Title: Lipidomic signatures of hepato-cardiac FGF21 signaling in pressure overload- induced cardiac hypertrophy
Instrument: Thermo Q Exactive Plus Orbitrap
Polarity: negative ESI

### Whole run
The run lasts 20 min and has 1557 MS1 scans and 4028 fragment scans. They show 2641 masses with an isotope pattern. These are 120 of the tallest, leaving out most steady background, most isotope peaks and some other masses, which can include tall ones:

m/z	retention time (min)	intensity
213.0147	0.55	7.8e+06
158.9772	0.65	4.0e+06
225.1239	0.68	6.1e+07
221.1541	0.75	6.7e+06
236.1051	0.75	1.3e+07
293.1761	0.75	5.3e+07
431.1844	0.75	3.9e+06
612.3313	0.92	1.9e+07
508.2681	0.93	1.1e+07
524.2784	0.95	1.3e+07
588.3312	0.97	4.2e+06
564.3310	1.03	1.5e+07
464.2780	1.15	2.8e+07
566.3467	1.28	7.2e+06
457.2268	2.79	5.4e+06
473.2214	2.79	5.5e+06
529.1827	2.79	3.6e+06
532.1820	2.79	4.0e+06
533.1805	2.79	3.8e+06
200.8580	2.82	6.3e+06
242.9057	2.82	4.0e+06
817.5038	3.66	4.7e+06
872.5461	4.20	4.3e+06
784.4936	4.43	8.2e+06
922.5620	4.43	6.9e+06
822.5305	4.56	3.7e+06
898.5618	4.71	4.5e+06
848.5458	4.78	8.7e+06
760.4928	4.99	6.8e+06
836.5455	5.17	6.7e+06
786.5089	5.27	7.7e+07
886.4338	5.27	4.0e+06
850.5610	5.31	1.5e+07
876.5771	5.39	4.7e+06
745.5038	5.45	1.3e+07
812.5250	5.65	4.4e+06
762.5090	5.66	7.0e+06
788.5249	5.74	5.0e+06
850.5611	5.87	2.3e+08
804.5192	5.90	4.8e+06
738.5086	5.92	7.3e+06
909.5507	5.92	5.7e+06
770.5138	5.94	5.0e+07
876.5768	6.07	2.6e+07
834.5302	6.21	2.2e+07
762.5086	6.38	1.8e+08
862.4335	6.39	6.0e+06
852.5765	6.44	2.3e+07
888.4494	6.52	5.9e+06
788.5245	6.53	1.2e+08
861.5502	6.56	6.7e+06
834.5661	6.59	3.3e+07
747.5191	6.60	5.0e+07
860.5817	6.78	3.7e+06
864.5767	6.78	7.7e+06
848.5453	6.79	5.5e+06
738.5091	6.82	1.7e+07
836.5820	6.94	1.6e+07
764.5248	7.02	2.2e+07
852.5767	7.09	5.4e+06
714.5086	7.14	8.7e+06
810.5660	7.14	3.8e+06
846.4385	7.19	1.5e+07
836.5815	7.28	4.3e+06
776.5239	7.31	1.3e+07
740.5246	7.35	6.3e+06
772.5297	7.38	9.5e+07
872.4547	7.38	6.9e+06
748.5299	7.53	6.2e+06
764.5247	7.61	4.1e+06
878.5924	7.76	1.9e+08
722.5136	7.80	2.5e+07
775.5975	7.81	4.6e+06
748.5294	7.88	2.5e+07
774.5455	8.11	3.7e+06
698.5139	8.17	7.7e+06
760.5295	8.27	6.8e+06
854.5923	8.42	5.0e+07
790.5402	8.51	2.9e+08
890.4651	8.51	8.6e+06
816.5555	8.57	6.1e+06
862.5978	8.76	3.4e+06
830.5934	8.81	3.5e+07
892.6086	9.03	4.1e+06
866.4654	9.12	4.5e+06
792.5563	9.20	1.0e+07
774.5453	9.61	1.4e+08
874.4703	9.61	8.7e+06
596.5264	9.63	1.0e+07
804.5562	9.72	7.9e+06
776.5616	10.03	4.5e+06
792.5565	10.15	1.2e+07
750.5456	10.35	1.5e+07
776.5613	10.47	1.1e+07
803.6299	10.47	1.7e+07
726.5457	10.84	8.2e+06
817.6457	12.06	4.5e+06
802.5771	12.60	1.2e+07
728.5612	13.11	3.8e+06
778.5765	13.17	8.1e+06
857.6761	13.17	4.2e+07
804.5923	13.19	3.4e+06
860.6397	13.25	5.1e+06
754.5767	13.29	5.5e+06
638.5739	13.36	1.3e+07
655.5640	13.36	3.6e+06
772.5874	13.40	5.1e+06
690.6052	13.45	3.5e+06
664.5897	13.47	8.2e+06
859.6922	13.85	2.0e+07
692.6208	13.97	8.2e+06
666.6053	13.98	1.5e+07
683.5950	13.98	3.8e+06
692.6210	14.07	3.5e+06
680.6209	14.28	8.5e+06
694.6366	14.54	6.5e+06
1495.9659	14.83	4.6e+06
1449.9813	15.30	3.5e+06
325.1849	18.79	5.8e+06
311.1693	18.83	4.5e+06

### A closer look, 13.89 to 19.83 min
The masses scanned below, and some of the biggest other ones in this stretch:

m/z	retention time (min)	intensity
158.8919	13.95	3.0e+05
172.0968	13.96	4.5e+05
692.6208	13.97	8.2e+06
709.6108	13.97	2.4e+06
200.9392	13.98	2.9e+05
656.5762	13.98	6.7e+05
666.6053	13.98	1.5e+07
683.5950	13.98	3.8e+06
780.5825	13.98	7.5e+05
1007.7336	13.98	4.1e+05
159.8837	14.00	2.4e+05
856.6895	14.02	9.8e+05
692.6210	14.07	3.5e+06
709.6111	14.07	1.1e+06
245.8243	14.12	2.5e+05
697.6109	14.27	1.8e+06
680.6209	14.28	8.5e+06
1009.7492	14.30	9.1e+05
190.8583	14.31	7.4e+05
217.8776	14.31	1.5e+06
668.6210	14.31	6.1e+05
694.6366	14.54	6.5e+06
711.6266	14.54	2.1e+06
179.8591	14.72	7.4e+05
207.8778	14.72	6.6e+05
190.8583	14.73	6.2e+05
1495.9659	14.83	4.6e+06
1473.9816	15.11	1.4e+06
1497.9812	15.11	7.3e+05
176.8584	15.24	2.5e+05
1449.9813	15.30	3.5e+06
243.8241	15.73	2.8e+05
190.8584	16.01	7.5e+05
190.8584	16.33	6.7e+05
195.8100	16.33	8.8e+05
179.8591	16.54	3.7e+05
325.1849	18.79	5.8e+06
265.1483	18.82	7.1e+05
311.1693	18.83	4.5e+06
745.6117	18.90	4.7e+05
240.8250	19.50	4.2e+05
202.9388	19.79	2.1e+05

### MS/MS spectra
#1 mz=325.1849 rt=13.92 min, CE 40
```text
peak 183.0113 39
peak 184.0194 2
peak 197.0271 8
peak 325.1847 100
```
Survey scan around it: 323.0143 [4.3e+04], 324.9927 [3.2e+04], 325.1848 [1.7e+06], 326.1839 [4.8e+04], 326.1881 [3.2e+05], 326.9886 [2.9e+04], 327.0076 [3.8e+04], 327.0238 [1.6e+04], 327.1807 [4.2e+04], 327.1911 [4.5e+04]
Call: Tentatively 4-dodecan-6-ylbenzenesulfonic acid, CCCCCCC(CCCCC)c1ccc(S(=O)(=O)O)cc1 or a related isomer (C18H30O3S, [M-H]-). Confidence 0.52. Class: Benzene and substituted derivatives.
Fragment ions:
183.0113 = C8H7O3S-
197.0271 = C9H9O3S-
325.1847 = precursor

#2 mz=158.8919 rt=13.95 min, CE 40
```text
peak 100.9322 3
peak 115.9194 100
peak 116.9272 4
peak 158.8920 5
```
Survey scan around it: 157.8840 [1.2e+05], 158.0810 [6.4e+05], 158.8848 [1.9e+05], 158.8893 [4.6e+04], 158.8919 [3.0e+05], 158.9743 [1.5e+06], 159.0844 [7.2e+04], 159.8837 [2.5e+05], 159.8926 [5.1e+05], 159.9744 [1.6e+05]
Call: Reads as inorganic or metal-containing ion. Confidence 0.80. The spectrum may be mixed.

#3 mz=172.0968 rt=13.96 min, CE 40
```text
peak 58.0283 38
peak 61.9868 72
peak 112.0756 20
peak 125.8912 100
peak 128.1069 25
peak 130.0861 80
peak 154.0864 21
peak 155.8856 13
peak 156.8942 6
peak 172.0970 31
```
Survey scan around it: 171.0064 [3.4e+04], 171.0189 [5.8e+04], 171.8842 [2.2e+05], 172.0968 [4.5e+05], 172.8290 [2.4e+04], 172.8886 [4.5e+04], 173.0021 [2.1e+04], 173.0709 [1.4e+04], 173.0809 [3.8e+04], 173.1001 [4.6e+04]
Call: Best ion formula, uncertain: C8H14NO3-. Much of the strong signal is not assigned to this ion.

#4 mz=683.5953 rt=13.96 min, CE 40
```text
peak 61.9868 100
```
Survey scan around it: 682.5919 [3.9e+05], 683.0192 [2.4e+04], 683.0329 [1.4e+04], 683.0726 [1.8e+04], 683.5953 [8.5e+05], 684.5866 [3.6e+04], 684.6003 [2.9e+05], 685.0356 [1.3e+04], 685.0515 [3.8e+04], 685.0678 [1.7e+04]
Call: Best ion formula, uncertain: C40H79N2O6-. This ion alone may not settle the call. Much of the strong signal is not assigned to this ion.

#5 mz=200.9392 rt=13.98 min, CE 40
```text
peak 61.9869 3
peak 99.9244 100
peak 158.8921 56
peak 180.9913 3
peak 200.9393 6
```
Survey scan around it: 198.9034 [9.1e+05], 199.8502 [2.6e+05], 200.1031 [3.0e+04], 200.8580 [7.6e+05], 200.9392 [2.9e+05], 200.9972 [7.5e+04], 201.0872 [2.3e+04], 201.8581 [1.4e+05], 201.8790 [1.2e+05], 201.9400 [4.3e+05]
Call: Reads as inorganic or metal-containing ion. Confidence 0.80. The spectrum may be mixed.

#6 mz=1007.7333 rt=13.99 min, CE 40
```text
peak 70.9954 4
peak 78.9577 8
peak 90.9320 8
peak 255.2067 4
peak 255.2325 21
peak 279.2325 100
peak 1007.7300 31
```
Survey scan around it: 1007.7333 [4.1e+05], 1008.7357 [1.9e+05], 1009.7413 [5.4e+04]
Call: Ion C58H104O11P-, likely [M-H]- of C58H105O11P; structure open. Confidence 0.85.
Possible structures for C58H105O11P [M-H]- (probability):
CCCCCC=CCC=CCCCCCCCC(=O)OCC(COP(=O)(O)OCC(CO)OC(=O)CCCCCCCCCCCCCCC)OC(=O)CCCCCCCC=CCC=CCCCCC, p=18%
CCCCCC=CCC=CCCCCCCCC(=O)OC(CO)COP(=O)(O)OCC(COC(=O)CCCCCCCCCCCCCCC)OC(=O)CCCCCCCC=CCC=CCCCCC, p=16%
CCCCC=CCCCCCCCC(=O)OCC(COP(=O)(O)OCC(CO)OC(=O)CCCCCCCC=CCC=CCCCCC)OC(=O)CCCCCCCCCC=CCCCCCCCC, p=5%
not listed, p=61%
Fragment ions:
255.2325 = C16H31O2-
279.2325 = C18H31O2-
1007.7300 = precursor

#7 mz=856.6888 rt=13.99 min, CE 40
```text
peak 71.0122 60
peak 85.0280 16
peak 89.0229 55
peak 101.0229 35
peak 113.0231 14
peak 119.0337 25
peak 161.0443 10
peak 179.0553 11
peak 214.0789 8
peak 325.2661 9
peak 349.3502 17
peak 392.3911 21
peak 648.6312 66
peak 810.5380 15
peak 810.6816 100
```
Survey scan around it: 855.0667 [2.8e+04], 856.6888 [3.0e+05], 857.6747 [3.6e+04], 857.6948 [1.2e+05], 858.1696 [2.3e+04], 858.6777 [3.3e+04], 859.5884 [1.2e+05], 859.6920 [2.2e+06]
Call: The ion is C49H94NO10-.

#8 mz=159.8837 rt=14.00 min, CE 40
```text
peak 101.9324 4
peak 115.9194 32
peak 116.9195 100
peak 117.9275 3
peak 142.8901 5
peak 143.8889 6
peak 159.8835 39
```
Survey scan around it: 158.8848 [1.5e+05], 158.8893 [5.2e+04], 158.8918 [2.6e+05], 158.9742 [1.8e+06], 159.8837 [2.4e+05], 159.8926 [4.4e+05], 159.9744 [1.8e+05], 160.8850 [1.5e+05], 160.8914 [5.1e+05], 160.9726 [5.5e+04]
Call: Reads as inorganic or metal-containing ion. Confidence 0.80. The spectrum may be mixed.

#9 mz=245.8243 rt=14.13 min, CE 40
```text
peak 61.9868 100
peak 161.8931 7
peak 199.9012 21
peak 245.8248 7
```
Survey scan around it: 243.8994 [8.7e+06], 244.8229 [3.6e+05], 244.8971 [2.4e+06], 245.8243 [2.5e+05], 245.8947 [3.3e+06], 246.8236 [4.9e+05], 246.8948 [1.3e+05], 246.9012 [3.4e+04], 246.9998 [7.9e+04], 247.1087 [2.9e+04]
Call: Reads as inorganic or metal-containing ion. Confidence 0.80. The spectrum may be mixed.

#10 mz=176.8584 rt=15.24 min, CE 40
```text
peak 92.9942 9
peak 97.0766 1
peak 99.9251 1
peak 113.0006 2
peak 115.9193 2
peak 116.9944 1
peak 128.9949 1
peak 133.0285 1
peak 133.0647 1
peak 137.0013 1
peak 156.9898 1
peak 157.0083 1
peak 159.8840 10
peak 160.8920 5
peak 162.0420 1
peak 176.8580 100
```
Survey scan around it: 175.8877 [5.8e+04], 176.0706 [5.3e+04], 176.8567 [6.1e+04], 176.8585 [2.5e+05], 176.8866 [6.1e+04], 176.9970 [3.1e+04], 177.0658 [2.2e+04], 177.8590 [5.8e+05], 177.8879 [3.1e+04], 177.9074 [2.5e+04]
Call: No confident formula. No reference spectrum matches.

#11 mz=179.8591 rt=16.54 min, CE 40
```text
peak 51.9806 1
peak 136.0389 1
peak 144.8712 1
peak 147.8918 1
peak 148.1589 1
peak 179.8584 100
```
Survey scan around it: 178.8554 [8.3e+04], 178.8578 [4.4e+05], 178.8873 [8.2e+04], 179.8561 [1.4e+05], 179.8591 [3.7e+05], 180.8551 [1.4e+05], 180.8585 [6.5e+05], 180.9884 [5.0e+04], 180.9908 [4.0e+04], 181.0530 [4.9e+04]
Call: Reads as inorganic or metal-containing ion. Confidence 0.65.

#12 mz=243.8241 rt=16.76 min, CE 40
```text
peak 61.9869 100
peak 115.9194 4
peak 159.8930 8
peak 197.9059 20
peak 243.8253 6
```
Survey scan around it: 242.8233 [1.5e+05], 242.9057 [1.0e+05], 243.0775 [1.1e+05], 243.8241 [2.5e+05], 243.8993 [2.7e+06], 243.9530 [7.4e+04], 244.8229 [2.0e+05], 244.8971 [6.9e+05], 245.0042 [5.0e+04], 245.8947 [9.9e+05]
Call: Reads as inorganic or metal-containing ion. Confidence 0.80. The spectrum may be mixed.

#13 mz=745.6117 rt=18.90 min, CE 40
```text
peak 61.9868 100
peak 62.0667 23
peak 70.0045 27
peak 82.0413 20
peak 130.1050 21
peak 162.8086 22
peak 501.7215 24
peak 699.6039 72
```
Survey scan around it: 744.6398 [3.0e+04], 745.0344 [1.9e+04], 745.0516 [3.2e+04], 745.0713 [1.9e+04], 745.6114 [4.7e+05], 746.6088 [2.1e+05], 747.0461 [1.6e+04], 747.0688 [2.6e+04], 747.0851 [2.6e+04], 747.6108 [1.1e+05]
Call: Mass differences fit CH2O2 to 699.6039. No confident formula. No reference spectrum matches.

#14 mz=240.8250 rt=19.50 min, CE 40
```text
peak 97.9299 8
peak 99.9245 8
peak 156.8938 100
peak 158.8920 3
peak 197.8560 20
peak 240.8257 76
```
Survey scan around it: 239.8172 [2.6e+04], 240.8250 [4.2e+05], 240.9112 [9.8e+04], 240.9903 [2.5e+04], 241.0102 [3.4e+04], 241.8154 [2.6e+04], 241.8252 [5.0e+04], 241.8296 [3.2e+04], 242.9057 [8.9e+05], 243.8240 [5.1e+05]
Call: Reads as inorganic or metal-containing ion. Confidence 0.80.

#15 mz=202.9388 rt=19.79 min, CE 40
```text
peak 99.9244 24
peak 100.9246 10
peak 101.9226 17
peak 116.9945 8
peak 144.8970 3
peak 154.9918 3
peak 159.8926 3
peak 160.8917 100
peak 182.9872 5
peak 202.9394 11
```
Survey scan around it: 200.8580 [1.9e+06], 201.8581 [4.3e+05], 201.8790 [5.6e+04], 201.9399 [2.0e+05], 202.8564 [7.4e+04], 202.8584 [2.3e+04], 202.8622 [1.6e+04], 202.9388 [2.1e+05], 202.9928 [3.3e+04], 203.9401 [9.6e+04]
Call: Reads as inorganic or metal-containing ion. Confidence 0.80.

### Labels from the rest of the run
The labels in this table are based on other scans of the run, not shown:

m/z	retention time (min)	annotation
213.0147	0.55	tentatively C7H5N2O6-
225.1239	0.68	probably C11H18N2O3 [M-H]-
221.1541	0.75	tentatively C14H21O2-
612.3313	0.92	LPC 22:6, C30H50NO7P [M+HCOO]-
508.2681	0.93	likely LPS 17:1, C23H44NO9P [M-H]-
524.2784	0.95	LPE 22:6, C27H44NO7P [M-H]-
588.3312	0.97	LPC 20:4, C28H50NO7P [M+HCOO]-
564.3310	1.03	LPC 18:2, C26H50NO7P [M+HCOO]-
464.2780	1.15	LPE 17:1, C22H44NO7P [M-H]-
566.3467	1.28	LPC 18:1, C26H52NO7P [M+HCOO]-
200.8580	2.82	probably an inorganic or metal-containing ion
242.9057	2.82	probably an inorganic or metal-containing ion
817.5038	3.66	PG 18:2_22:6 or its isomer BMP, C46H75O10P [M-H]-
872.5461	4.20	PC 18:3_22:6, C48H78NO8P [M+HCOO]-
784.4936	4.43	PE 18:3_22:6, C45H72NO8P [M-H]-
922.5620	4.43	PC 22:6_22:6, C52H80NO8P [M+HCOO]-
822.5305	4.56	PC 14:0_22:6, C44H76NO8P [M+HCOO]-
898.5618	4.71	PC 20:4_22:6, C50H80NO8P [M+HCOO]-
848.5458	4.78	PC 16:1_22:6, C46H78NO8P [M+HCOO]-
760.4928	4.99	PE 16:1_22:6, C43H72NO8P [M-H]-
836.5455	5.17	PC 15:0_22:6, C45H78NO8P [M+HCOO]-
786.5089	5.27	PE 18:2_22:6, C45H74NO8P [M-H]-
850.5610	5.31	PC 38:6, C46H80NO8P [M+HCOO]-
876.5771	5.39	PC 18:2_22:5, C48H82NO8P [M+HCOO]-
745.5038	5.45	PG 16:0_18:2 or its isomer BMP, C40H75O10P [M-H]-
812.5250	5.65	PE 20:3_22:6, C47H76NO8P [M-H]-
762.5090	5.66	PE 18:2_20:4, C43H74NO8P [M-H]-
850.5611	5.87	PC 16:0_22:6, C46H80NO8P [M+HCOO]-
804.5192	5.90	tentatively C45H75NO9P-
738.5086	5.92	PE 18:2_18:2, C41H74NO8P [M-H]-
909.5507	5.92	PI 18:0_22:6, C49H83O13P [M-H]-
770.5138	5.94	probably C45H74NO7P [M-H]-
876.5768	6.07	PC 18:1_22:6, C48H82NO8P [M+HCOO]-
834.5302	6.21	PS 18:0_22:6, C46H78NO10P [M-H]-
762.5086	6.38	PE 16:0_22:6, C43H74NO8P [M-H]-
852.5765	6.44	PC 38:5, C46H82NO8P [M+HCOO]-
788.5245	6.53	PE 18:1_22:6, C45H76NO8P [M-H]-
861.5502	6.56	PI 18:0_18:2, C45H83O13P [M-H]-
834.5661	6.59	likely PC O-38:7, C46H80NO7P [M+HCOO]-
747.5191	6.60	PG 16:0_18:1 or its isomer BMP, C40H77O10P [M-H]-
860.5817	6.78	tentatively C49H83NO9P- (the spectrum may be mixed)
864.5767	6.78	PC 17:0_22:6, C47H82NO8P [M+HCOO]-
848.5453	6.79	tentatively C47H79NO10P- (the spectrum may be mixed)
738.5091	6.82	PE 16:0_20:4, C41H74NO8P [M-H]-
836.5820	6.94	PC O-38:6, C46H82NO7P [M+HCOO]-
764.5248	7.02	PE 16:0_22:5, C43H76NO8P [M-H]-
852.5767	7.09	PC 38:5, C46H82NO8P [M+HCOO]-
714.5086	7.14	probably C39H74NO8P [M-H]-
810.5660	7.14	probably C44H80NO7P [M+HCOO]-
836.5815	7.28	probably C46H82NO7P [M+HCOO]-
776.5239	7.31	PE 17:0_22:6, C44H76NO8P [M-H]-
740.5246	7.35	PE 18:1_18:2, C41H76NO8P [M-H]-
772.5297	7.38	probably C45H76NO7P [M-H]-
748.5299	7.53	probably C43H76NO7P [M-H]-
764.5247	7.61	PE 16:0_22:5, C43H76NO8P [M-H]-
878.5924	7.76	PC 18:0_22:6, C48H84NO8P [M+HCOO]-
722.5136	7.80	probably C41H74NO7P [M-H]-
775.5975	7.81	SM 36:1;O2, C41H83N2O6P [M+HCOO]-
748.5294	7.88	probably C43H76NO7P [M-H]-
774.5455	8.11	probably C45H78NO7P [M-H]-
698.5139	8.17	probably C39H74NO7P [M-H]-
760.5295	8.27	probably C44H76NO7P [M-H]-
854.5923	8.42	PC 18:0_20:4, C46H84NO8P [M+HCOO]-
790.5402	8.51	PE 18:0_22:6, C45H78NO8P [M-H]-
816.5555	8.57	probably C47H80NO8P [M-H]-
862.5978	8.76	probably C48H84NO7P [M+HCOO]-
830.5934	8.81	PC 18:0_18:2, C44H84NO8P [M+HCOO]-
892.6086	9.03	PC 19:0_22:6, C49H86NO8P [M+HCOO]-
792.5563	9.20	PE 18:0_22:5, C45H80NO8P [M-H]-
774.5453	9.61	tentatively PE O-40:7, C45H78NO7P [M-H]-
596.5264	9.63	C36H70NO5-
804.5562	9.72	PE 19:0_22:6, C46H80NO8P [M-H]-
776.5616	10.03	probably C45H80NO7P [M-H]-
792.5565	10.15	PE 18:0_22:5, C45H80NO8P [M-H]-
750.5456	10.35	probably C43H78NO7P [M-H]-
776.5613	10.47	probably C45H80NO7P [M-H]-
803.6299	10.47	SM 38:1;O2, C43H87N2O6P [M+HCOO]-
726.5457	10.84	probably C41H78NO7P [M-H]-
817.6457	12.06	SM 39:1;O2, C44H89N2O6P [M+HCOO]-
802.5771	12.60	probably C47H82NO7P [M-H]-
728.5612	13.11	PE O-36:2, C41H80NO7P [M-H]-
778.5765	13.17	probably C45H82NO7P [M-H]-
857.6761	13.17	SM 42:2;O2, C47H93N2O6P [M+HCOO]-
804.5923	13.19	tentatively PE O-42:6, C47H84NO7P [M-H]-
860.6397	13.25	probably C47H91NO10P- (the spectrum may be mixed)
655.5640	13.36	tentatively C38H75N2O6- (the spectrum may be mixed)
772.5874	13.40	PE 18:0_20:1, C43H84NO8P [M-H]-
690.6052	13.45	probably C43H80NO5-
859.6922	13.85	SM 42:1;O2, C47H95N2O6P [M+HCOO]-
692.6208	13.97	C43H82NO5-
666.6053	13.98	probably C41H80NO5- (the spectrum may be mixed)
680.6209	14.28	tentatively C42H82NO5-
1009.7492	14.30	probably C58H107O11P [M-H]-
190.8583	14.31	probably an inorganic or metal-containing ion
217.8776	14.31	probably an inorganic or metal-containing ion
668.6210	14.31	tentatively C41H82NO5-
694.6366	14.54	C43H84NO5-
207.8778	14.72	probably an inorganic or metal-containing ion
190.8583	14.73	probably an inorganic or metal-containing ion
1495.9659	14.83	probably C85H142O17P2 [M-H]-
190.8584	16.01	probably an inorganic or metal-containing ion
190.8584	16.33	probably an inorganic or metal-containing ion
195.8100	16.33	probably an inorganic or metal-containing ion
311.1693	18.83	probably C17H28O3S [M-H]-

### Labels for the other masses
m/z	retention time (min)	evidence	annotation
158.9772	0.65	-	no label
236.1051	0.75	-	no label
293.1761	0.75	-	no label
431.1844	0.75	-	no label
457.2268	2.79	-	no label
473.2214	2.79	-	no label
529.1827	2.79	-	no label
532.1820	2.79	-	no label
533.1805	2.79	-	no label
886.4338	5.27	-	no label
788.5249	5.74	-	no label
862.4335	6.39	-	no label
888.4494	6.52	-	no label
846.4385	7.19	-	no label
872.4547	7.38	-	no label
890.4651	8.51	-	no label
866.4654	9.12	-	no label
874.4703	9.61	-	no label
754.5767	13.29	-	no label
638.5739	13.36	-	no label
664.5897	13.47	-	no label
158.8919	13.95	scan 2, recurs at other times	probably an inorganic or metal-containing ion (perhaps background, or a peak's tail)
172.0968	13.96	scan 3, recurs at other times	tentatively C8H14NO3- (the spectrum may be mixed) (perhaps background, or a peak's tail)
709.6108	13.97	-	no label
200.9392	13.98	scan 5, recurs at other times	probably an inorganic or metal-containing ion (perhaps background, or a peak's tail)
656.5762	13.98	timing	probably [M+Cl]- of the molecule that gives 666.6053 (C40H79NO3)
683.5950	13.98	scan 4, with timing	probably [M+NO3]- of the molecule that gives 666.6053 (C40H79NO3)
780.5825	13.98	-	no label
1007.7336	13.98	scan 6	probably C58H105O11P [M-H]-
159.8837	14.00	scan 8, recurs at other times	probably an inorganic or metal-containing ion (perhaps background, or a peak's tail)
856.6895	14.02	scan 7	probably C49H94NO10-
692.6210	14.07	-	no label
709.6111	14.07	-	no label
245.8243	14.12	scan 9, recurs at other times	probably an inorganic or metal-containing ion (perhaps background, or a peak's tail)
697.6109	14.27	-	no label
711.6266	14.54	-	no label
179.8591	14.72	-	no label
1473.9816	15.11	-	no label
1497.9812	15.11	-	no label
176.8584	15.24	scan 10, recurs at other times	no label (perhaps background, or a peak's tail)
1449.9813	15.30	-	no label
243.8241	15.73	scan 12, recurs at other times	probably an inorganic or metal-containing ion (perhaps background, or a peak's tail)
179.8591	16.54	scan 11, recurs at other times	probably an inorganic or metal-containing ion (perhaps background, or a peak's tail)
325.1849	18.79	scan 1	tentatively 4-dodecan-6-ylbenzenesulfonic acid or an isomer, C18H30O3S [M-H]-, usually a lab contaminant
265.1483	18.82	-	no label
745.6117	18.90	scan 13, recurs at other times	no label (perhaps background, or a peak's tail)
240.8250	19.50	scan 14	probably an inorganic or metal-containing ion
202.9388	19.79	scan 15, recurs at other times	probably an inorganic or metal-containing ion (perhaps background, or a peak's tail)

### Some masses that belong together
- At 13.98 min, 3 masses probably come from one molecule, C40H79NO3: 666.6053 [M+HCOO]-, 656.5762 [M+Cl]- and 683.5950 [M+NO3]-.